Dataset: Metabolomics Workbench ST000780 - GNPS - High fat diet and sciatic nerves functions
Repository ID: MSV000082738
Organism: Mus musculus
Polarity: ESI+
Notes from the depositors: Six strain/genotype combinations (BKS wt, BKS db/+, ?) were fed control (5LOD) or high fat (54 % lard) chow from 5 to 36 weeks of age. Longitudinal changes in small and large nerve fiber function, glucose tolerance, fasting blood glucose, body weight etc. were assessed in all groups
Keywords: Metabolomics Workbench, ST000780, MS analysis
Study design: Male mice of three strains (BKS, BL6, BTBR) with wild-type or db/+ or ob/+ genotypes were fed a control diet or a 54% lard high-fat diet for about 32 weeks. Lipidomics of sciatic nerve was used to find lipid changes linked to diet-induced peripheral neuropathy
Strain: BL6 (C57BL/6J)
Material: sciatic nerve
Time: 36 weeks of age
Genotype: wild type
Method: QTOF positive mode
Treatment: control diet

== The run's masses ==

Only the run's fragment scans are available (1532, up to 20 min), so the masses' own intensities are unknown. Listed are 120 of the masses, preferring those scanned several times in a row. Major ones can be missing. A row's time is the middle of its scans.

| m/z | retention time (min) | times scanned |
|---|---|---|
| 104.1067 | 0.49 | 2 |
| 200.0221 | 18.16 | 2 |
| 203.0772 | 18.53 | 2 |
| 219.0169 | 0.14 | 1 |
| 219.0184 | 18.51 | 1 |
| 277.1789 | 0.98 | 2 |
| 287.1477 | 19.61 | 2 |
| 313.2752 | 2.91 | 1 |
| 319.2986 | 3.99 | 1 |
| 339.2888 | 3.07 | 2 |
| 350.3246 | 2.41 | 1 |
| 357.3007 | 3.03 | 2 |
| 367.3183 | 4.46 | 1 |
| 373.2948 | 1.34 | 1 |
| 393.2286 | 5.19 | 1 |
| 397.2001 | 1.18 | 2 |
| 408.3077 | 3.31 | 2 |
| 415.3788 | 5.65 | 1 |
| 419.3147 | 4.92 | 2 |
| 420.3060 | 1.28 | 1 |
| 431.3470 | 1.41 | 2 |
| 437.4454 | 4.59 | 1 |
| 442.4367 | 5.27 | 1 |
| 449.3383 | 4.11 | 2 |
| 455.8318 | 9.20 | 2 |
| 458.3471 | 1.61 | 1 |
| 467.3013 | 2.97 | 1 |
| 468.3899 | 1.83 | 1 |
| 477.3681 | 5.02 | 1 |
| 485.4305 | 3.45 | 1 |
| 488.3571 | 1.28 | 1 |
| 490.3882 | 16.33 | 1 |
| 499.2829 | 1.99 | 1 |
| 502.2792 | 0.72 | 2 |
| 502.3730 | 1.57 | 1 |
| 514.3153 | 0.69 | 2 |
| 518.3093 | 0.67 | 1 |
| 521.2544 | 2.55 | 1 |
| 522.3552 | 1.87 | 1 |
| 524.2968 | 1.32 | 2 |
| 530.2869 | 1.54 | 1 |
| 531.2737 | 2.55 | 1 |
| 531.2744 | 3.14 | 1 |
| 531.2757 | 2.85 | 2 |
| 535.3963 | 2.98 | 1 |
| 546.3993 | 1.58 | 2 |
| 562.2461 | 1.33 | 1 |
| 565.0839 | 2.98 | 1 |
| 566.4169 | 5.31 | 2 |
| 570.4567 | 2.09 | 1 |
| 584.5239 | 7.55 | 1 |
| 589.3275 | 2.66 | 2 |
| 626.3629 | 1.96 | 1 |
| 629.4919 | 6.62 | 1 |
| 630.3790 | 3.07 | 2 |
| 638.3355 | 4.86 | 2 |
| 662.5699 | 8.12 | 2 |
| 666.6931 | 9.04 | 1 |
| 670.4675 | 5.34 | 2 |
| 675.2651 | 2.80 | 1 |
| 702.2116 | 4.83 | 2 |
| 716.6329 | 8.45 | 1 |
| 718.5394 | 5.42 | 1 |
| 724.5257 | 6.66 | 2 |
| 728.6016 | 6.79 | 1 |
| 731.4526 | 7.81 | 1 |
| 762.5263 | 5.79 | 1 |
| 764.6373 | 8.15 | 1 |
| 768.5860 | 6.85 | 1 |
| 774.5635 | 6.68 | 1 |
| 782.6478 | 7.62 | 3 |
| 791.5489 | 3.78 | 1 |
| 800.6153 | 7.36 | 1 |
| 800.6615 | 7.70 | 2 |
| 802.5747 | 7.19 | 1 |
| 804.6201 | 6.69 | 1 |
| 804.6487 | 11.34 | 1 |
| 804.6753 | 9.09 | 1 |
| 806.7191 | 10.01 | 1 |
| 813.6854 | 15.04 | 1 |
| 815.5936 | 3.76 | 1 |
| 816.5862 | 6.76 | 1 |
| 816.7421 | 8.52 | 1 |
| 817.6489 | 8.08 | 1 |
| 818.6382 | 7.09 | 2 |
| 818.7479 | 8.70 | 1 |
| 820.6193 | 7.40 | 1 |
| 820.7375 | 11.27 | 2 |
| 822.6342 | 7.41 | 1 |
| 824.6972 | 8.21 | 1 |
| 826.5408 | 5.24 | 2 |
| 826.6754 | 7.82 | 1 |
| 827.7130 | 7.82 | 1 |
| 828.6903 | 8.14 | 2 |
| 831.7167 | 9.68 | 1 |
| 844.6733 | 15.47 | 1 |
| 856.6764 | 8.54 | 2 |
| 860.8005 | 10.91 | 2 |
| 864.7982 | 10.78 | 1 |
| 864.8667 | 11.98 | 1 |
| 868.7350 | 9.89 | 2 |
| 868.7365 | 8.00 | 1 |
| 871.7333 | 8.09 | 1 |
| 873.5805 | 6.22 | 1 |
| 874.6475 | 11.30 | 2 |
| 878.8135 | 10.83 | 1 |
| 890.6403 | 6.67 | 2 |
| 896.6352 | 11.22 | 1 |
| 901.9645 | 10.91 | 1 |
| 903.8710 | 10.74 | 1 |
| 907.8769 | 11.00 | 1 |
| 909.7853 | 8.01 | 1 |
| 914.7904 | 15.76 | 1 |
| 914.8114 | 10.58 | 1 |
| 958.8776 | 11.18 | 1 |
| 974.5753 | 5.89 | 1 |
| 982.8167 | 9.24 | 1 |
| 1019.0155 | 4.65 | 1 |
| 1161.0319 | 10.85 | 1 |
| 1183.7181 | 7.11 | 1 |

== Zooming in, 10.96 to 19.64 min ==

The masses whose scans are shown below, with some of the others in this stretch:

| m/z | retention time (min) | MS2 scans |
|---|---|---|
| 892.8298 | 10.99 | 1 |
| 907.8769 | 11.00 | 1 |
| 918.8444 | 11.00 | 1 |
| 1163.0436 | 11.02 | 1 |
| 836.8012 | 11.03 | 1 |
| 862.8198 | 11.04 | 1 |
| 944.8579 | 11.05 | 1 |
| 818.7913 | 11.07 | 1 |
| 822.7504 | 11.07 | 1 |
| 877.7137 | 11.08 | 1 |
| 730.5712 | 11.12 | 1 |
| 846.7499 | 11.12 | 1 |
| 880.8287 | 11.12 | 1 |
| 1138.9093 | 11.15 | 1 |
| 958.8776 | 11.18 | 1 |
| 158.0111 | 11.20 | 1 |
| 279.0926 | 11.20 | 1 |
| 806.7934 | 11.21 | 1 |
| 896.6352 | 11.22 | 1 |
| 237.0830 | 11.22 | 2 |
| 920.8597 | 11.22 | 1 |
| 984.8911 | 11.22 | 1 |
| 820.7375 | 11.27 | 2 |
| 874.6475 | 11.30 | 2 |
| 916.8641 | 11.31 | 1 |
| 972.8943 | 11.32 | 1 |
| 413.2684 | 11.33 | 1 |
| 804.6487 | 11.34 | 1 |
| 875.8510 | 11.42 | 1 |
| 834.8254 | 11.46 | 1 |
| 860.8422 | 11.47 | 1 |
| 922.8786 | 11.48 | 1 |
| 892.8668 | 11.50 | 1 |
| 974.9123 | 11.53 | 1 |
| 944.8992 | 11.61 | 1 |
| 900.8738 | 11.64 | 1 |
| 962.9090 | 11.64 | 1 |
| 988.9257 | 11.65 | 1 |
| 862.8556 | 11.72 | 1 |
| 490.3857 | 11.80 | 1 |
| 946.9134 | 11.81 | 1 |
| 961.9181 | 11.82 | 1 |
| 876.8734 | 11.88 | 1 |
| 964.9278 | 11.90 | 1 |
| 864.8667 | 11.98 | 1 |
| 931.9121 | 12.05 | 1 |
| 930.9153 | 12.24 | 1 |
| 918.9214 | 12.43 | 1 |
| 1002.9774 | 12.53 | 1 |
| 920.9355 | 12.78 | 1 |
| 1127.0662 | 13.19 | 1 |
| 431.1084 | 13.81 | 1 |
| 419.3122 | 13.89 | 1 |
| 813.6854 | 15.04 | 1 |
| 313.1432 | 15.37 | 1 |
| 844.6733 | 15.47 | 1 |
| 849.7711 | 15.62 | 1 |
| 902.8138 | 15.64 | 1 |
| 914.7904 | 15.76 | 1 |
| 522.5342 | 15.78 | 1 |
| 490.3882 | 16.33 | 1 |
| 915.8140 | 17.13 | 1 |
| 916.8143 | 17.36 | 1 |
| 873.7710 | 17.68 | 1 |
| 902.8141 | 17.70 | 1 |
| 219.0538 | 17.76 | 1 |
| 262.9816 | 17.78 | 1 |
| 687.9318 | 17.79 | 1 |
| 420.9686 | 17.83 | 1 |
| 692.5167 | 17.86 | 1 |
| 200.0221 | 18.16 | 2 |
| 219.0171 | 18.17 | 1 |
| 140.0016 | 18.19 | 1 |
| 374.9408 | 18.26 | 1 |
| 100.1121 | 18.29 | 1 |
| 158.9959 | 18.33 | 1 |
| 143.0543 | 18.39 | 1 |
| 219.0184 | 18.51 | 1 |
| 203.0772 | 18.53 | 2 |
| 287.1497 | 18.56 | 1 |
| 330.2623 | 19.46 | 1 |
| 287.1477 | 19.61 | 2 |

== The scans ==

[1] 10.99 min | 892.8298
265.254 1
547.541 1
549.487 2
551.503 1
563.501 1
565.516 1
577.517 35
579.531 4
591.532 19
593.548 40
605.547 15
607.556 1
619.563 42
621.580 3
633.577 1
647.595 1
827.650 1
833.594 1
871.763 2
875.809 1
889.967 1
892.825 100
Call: [M+NH4]+ of TG 53:1, C56H106O6 (rule-based lipid annotation).
Peaks: m/z 549.487 C35H65O4+ | m/z 577.517 C37H69O4+ | m/z 591.532 C38H71O4+ | m/z 593.548 C38H73O4+ | m/z 605.547 C39H73O4+ | m/z 619.563 C40H75O4+ | m/z 621.580 C40H77O4+ | m/z 892.825 C56H110NO6+ (precursor)

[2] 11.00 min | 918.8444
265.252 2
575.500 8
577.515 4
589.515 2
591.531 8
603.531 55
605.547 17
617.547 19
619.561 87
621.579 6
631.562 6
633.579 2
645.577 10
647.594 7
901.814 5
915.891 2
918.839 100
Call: triacylglycerol; TG 55:2; C58H108O6; [M+NH4]+.
Peaks: m/z 575.500 C37H67O4+ | m/z 577.515 C37H69O4+ | m/z 591.531 C38H71O4+ | m/z 603.531 C39H71O4+ | m/z 605.547 C39H73O4+ | m/z 617.547 C40H73O4+ | m/z 621.579 C40H77O4+ | m/z 631.562 C41H75O4+ | m/z 645.577 C42H77O4+ | m/z 647.594 C42H79O4+ | m/z 918.839 C58H112NO6+ (precursor)

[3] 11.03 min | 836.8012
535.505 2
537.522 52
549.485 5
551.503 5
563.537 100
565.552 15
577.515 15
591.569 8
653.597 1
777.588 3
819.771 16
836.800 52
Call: Tentative composition C53H106NO5+.
Peaks: m/z 537.522 C35H69O3+ | m/z 551.503 C35H67O4+ | m/z 563.537 C37H71O3+ | m/z 565.552 C37H73O3+ | m/z 591.569 C39H75O3+ | m/z 836.800 C53H106NO5+ (precursor)

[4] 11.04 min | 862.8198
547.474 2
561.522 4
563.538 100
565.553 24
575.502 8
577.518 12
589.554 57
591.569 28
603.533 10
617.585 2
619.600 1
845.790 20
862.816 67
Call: C55H104O5, [M+NH4]+: TG O-52:2 or an isomer (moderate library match). (ether triacylglycerol).
Peaks: m/z 561.522 C37H69O3+ | m/z 563.538 C37H71O3+ | m/z 577.518 C37H69O4+ | m/z 589.554 C39H73O3+ | m/z 591.569 C39H75O3+ | m/z 862.816 C55H108NO5+ (precursor)

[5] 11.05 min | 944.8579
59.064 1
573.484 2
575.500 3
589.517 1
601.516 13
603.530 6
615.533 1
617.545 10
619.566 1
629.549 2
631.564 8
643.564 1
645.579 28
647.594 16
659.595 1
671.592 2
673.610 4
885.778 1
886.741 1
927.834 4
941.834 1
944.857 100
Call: Level 3: TG 57:3 | C60H110O6 | [M+NH4]+.
Peaks: m/z 575.500 C37H67O4+ | m/z 601.516 C39H69O4+ | m/z 619.566 C40H75O4+ | m/z 629.549 C41H73O4+ | m/z 631.564 C41H75O4+ | m/z 645.579 C42H77O4+ | m/z 647.594 C42H79O4+ | m/z 673.610 C44H81O4+ | m/z 927.834 C60H111O6+ (loss of NH3) | m/z 944.857 C60H114NO6+ (precursor)

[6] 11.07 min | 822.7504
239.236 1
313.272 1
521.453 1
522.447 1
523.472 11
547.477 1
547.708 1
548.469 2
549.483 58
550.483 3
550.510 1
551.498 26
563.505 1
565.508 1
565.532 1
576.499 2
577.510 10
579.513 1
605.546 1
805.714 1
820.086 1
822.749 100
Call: triacylglycerol; TG 48:1; C51H96O6; [M+NH4]+.
Peaks: m/z 523.472 C33H63O4+ | m/z 550.483 C34H64NO4+ | m/z 577.510 C36H67NO4+• | m/z 822.749 C51H100NO6+ (precursor)

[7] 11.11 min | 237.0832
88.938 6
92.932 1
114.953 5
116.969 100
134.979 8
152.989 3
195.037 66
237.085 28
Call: Likely inorganic or metal-containing ion. Confidence 0.93.

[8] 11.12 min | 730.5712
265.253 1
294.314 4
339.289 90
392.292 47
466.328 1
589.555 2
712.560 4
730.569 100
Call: The ion is C41H81NO7P+. Confidence 1.00. Class: Glycerophospholipids.
Peaks: m/z 294.314 C20H40N+ | m/z 339.289 C21H39O3+ | m/z 392.292 C20H43NO4P+ | m/z 730.569 C41H81NO7P+ (precursor)

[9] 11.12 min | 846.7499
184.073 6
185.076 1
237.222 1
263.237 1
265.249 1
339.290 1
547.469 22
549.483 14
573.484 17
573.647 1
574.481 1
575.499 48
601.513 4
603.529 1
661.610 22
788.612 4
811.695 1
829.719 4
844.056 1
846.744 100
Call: Level 3: TG 50:3 | C53H96O6 | [M+NH4]+.
Peaks: m/z 547.469 C35H63O4+ | m/z 573.484 C37H65O4+ | m/z 661.610 C43H81O4+

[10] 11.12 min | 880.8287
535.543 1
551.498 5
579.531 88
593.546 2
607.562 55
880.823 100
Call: [M+NH4]+ of TG 52:0, C55H106O6 (rule-based lipid annotation).
Peaks: m/z 579.531 C37H71O4+ | m/z 607.562 C39H75O4+

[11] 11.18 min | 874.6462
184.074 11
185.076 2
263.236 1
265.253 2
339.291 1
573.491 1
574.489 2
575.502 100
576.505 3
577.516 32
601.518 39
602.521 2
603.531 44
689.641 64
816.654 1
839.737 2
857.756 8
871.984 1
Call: [M+H]+ of PS 42:1, C48H92NO10P (rule-based lipid annotation). Only the total of carbons and double bonds is known.
Peaks: m/z 575.502 C37H67O4+ | m/z 601.518 C39H69O4+

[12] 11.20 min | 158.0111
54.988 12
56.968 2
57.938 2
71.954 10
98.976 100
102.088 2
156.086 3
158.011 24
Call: Likely inorganic or metal-containing ion. Confidence 0.80.

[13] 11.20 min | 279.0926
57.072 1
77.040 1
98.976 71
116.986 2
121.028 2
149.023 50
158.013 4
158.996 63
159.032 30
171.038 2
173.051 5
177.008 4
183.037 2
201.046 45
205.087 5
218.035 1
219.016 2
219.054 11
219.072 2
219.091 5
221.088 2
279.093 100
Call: The ion is C18H16OP+. Much of the strong signal is not assigned to this ion.

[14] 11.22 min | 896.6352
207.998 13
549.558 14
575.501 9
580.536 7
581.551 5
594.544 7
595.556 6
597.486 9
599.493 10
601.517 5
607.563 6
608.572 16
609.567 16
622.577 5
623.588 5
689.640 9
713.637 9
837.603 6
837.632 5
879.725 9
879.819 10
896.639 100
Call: Comes out with scan 11, and together they fit one molecule, C48H92NO10P, as [M+H]+ there and [M+Na]+ here. Likely the lipid PS 42:1 (C48H92NO10P, [M+Na]+). Another ion of the same compound would help confirm this. Confidence 0.82.
Peaks: m/z 207.998 C3H8NNaO6P+ | m/z 549.558 C37H73O2+ | m/z 581.551 C37H73O4+ | m/z 608.572 C40H75NNaO+ | m/z 837.632 C47H91NaO8P+ (loss of CHNO2) | m/z 896.639 C48H92NNaO10P+ (precursor)

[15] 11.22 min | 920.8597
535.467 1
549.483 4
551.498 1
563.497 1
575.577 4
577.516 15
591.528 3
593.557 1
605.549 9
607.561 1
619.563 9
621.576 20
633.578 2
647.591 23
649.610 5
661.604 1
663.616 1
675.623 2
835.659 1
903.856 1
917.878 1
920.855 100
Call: Level 3: TG 55:1 | C58H110O6 | [M+NH4]+.
Peaks: m/z 575.577 C39H75O2+ | m/z 577.516 C37H69O4+ | m/z 605.549 C39H73O4+ | m/z 619.563 C40H75O4+ | m/z 633.578 C41H77O4+ | m/z 649.610 C42H81O4+ | m/z 920.855 C58H114NO6+ (precursor)

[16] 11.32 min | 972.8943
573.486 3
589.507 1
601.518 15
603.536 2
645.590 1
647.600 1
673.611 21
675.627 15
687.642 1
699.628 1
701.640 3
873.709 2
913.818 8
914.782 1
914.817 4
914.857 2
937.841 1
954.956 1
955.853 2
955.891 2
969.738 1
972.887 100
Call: Precursor ion composition C62H118NO6+; no structure assigned.
Peaks: m/z 573.486 C37H65O4+ | m/z 601.518 C39H69O4+ | m/z 603.536 C39H71O4+ | m/z 673.611 C44H81O4+ | m/z 675.627 C44H83O4+ | m/z 701.640 C46H85O4+ | m/z 913.818 C59H109O6+ (loss of C3H9N) | m/z 914.817 C58H108NO6+ (loss of C4H10) | m/z 914.857 C59H112NO5+ (loss of C3H6O) | m/z 972.887 C62H118NO6+ (precursor)

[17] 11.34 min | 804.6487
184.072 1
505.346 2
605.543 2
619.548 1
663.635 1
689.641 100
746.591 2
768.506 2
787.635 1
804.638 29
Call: The ion is C45H91NO8P+. Confidence 1.00. Class: Glycerophospholipids.

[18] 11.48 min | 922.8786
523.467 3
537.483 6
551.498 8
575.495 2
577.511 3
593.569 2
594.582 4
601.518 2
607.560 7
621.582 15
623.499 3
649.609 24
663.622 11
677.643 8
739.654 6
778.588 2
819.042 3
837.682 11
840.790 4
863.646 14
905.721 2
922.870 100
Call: Level 3: TG 55:0 | C58H112O6 | [M+NH4]+.
Peaks: m/z 594.582 C38H76NO3+ | m/z 621.582 C40H77O4+ | m/z 649.609 C42H81O4+ | m/z 677.643 C44H85O4+ | m/z 840.790 C56H104O4+• | m/z 922.870 C58H116NO6+ (precursor)

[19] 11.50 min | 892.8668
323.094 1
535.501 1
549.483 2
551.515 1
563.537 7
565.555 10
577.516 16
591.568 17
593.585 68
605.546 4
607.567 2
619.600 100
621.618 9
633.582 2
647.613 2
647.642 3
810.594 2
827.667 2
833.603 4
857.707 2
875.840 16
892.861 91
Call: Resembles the [M+NH4]+ spectrum of TG O-58:2 (m/z 946.9161); the precursor differs by -C4H6. Ion C57H114NO5+, neutral C57H110O5. The scaffold is a hypothesis.
Peaks: m/z 563.537 C37H71O3+ | m/z 565.555 C37H73O3+ | m/z 591.568 C39H75O3+ | m/z 619.600 C41H79O3+ | m/z 892.861 C57H114NO5+ (precursor)

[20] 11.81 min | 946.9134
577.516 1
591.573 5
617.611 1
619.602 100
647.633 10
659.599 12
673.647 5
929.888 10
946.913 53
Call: Likely formula C61H116O5 ([M+NH4]+, ion C61H120NO5+). Confidence 1.00. Class: Glycerolipids.
Peaks: m/z 591.573 C39H75O3+ | m/z 619.602 C41H79O3+ | m/z 647.633 C43H83O3+ | m/z 673.647 C45H85O3+ | m/z 929.888 C61H117O5+ (loss of NH3) | m/z 946.913 C61H120NO5+ (precursor)

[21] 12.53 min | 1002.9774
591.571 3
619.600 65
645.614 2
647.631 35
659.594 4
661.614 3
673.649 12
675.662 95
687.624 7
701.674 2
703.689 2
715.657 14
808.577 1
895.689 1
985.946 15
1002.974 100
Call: Likely formula C65H124O5 ([M+NH4]+, ion C65H128NO5+). Confidence 0.93. Class: Glycerolipids.
Peaks: m/z 619.600 C41H79O3+ | m/z 647.631 C43H83O3+ | m/z 673.649 C45H85O3+ | m/z 675.662 C45H87O3+ | m/z 985.946 C65H125O5+ (loss of NH3) | m/z 1002.974 C65H128NO5+ (precursor)

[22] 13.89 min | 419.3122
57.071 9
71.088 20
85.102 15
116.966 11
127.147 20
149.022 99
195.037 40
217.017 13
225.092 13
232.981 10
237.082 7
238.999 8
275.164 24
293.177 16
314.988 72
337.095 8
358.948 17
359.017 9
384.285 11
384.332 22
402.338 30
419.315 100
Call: Tentative composition C26H43O4+. This spectrum alone may not be enough to confirm it.

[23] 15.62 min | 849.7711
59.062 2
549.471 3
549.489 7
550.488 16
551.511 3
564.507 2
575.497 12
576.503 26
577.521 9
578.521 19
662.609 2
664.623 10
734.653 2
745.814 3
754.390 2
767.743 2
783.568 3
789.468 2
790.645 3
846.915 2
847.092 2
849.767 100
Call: Tentative composition C53H102NO6+. The selected precursor is its M+1 isotope peak.

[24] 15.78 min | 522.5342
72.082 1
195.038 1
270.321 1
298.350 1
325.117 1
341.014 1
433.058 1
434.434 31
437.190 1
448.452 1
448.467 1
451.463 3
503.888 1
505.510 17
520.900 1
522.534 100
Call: Ion C33H68N3O+; neutral C33H67N3O, RDBE 2; structure open.
Peaks: m/z 434.434 C29H56NO+ (loss of C4H12N2) | m/z 451.463 C29H59N2O+ (loss of C4H9N) | m/z 505.510 C33H65N2O+ (loss of NH3) | m/z 522.534 C33H68N3O+ (precursor)

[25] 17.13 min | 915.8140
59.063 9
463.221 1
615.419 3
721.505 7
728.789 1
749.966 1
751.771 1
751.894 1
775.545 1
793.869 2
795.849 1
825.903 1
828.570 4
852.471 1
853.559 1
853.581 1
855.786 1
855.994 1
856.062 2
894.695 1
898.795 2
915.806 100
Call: Tentative composition C57H107N2O6+. Another ion of the same compound would help confirm this.

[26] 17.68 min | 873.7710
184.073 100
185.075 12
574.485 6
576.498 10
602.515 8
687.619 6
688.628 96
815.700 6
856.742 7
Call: Fragments are those of a sphingomyelin. Mass fits SM 46:0;O2, C51H105N2O6P, as [M+H]+. Sum composition; the individual chains are not resolved.
Peaks: m/z 184.073 C5H15NO4P+ | m/z 687.619 C40H84N2O4P+ | m/z 815.700 C47H96N2O6P+ (loss of C4H10)

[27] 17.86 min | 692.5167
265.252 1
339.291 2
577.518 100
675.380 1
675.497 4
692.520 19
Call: Candidate ion formulas, none certain: C37H75NO8P+ 0.11.

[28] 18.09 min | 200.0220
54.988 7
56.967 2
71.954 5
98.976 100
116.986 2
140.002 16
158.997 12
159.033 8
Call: Probably not a sample metabolite as such: calcium adduct ion, CaC6H10NO4+. Confidence 0.80.

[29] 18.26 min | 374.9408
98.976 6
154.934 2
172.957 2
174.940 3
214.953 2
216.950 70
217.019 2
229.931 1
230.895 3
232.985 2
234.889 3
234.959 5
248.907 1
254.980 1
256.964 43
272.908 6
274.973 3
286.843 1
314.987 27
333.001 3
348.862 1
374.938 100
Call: Likely inorganic or metal-containing ion. Confidence 0.80.

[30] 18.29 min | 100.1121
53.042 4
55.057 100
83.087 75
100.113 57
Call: The ion is C6H14N+.

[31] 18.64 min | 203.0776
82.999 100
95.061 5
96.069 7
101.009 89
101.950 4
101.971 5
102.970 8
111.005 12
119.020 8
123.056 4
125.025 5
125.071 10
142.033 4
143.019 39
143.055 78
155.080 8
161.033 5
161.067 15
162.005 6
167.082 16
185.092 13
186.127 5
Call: Neutral losses: C2H2O to 161.067.

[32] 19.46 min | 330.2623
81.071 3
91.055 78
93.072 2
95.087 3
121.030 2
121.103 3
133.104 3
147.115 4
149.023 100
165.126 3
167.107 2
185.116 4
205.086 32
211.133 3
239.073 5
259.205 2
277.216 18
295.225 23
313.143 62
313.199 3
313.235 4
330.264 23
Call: The ion is C18H36NO4+.

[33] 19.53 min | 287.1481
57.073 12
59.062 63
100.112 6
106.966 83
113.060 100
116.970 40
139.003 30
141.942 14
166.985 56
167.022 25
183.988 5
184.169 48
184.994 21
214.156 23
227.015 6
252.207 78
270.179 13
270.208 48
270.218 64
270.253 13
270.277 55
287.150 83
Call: [M+H]+ of C14H22O6, probably C=C(C)C(=O)OCCOCCOCCOC(=O)C(=C)C.

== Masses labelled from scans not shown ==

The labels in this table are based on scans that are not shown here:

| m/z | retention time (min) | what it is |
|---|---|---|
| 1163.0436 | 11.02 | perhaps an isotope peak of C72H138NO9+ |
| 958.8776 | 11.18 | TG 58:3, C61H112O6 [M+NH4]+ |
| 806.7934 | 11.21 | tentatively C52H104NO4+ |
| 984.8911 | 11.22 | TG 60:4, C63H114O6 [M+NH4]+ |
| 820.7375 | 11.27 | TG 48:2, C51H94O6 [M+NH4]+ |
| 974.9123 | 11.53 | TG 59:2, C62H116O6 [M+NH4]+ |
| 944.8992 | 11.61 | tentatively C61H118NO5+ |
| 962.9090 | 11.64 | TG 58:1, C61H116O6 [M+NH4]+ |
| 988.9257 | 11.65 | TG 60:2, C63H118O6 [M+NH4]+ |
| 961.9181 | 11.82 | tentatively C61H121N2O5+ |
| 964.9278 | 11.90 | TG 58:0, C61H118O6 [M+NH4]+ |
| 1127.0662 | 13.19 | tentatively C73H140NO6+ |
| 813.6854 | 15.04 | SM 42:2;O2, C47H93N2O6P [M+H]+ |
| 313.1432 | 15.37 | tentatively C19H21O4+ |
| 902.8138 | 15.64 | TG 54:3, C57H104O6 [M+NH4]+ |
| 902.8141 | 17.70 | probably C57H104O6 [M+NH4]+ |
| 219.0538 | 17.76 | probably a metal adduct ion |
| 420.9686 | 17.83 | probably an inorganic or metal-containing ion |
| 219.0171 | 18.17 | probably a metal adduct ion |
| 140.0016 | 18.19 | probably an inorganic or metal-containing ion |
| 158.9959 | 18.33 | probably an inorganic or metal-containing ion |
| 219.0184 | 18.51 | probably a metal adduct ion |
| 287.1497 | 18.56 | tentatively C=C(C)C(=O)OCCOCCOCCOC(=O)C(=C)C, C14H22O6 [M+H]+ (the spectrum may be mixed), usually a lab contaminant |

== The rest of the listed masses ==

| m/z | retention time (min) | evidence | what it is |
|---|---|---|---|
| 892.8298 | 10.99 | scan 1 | TG 53:1, C56H106O6 [M+NH4]+ |
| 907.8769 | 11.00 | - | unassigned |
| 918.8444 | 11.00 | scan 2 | TG 55:2, C58H108O6 [M+NH4]+ |
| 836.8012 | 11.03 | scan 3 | tentatively C53H106NO5+ |
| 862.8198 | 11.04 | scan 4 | tentatively TG O-52:2 or an isomer, C55H104O5 [M+NH4]+ |
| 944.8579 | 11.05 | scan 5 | TG 57:3, C60H110O6 [M+NH4]+ |
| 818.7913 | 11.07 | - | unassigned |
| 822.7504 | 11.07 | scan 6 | TG 48:1, C51H96O6 [M+NH4]+ |
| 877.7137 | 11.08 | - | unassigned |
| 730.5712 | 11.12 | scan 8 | C41H81NO7P+ |
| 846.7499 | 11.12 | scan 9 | TG 50:3, C53H96O6 [M+NH4]+ |
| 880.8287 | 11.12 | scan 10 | TG 52:0, C55H106O6 [M+NH4]+ |
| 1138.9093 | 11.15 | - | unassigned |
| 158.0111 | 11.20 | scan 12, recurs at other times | probably an inorganic or metal-containing ion (perhaps background, or a peak's tail) |
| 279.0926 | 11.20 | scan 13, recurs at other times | probably C18H16OP+ (the spectrum may be mixed) (perhaps background, or a peak's tail) |
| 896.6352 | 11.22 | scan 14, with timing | probably [M+Na]+ of the molecule that gives 874.6475 (PS 42:1) |
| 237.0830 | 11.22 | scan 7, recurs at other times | probably an inorganic or metal-containing ion (perhaps background, or a peak's tail) |
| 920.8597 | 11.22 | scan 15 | TG 55:1, C58H110O6 [M+NH4]+ |
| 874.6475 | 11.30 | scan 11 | PS 42:1, C48H92NO10P [M+H]+ |
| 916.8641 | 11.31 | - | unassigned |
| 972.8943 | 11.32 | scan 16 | C62H118NO6+ |
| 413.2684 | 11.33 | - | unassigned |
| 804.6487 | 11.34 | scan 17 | C45H91NO8P+ |
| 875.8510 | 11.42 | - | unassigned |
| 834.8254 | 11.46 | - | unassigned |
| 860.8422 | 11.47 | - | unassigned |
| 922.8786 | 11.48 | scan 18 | TG 55:0, C58H112O6 [M+NH4]+ |
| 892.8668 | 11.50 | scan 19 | probably C57H110O5 [M+NH4]+ |
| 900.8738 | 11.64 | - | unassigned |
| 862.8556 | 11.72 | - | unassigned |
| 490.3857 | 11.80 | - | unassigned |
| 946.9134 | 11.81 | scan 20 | probably C61H116O5 [M+NH4]+ |
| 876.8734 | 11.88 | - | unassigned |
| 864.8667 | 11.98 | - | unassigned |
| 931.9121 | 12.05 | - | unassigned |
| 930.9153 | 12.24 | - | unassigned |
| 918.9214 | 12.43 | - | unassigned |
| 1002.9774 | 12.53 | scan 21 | probably C65H124O5 [M+NH4]+ |
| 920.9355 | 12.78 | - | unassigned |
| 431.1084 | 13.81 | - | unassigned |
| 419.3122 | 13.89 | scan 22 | tentatively C26H43O4+ |
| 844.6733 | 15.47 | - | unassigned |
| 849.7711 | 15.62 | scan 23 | perhaps an isotope peak of C53H102NO6+ |
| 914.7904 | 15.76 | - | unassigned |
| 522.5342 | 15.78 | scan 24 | C33H68N3O+ |
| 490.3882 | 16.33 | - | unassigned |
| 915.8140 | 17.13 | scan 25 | tentatively C57H107N2O6+ |
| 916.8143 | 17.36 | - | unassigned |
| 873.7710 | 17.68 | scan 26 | SM 46:0;O2, C51H105N2O6P [M+H]+ |
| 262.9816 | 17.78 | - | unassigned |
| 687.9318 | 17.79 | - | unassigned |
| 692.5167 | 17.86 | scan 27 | unassigned |
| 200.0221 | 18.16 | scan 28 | probably a calcium adduct ion |
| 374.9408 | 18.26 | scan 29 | probably an inorganic or metal-containing ion |
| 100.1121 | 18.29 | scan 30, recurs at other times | probably C6H14N+ (perhaps background, or a peak's tail) |
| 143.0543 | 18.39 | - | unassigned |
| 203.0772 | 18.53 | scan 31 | unassigned |
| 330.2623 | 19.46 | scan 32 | probably C18H36NO4+ |
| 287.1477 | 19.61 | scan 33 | likely C=C(C)C(=O)OCCOCCOCCOC(=O)C(=C)C, C14H22O6 [M+H]+, usually a lab contaminant |

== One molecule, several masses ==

- At 11.30 min, 2 masses probably come from one molecule, PS 42:1 (C48H92NO10P): 874.6475 [M+H]+ and 896.6352 [M+Na]+.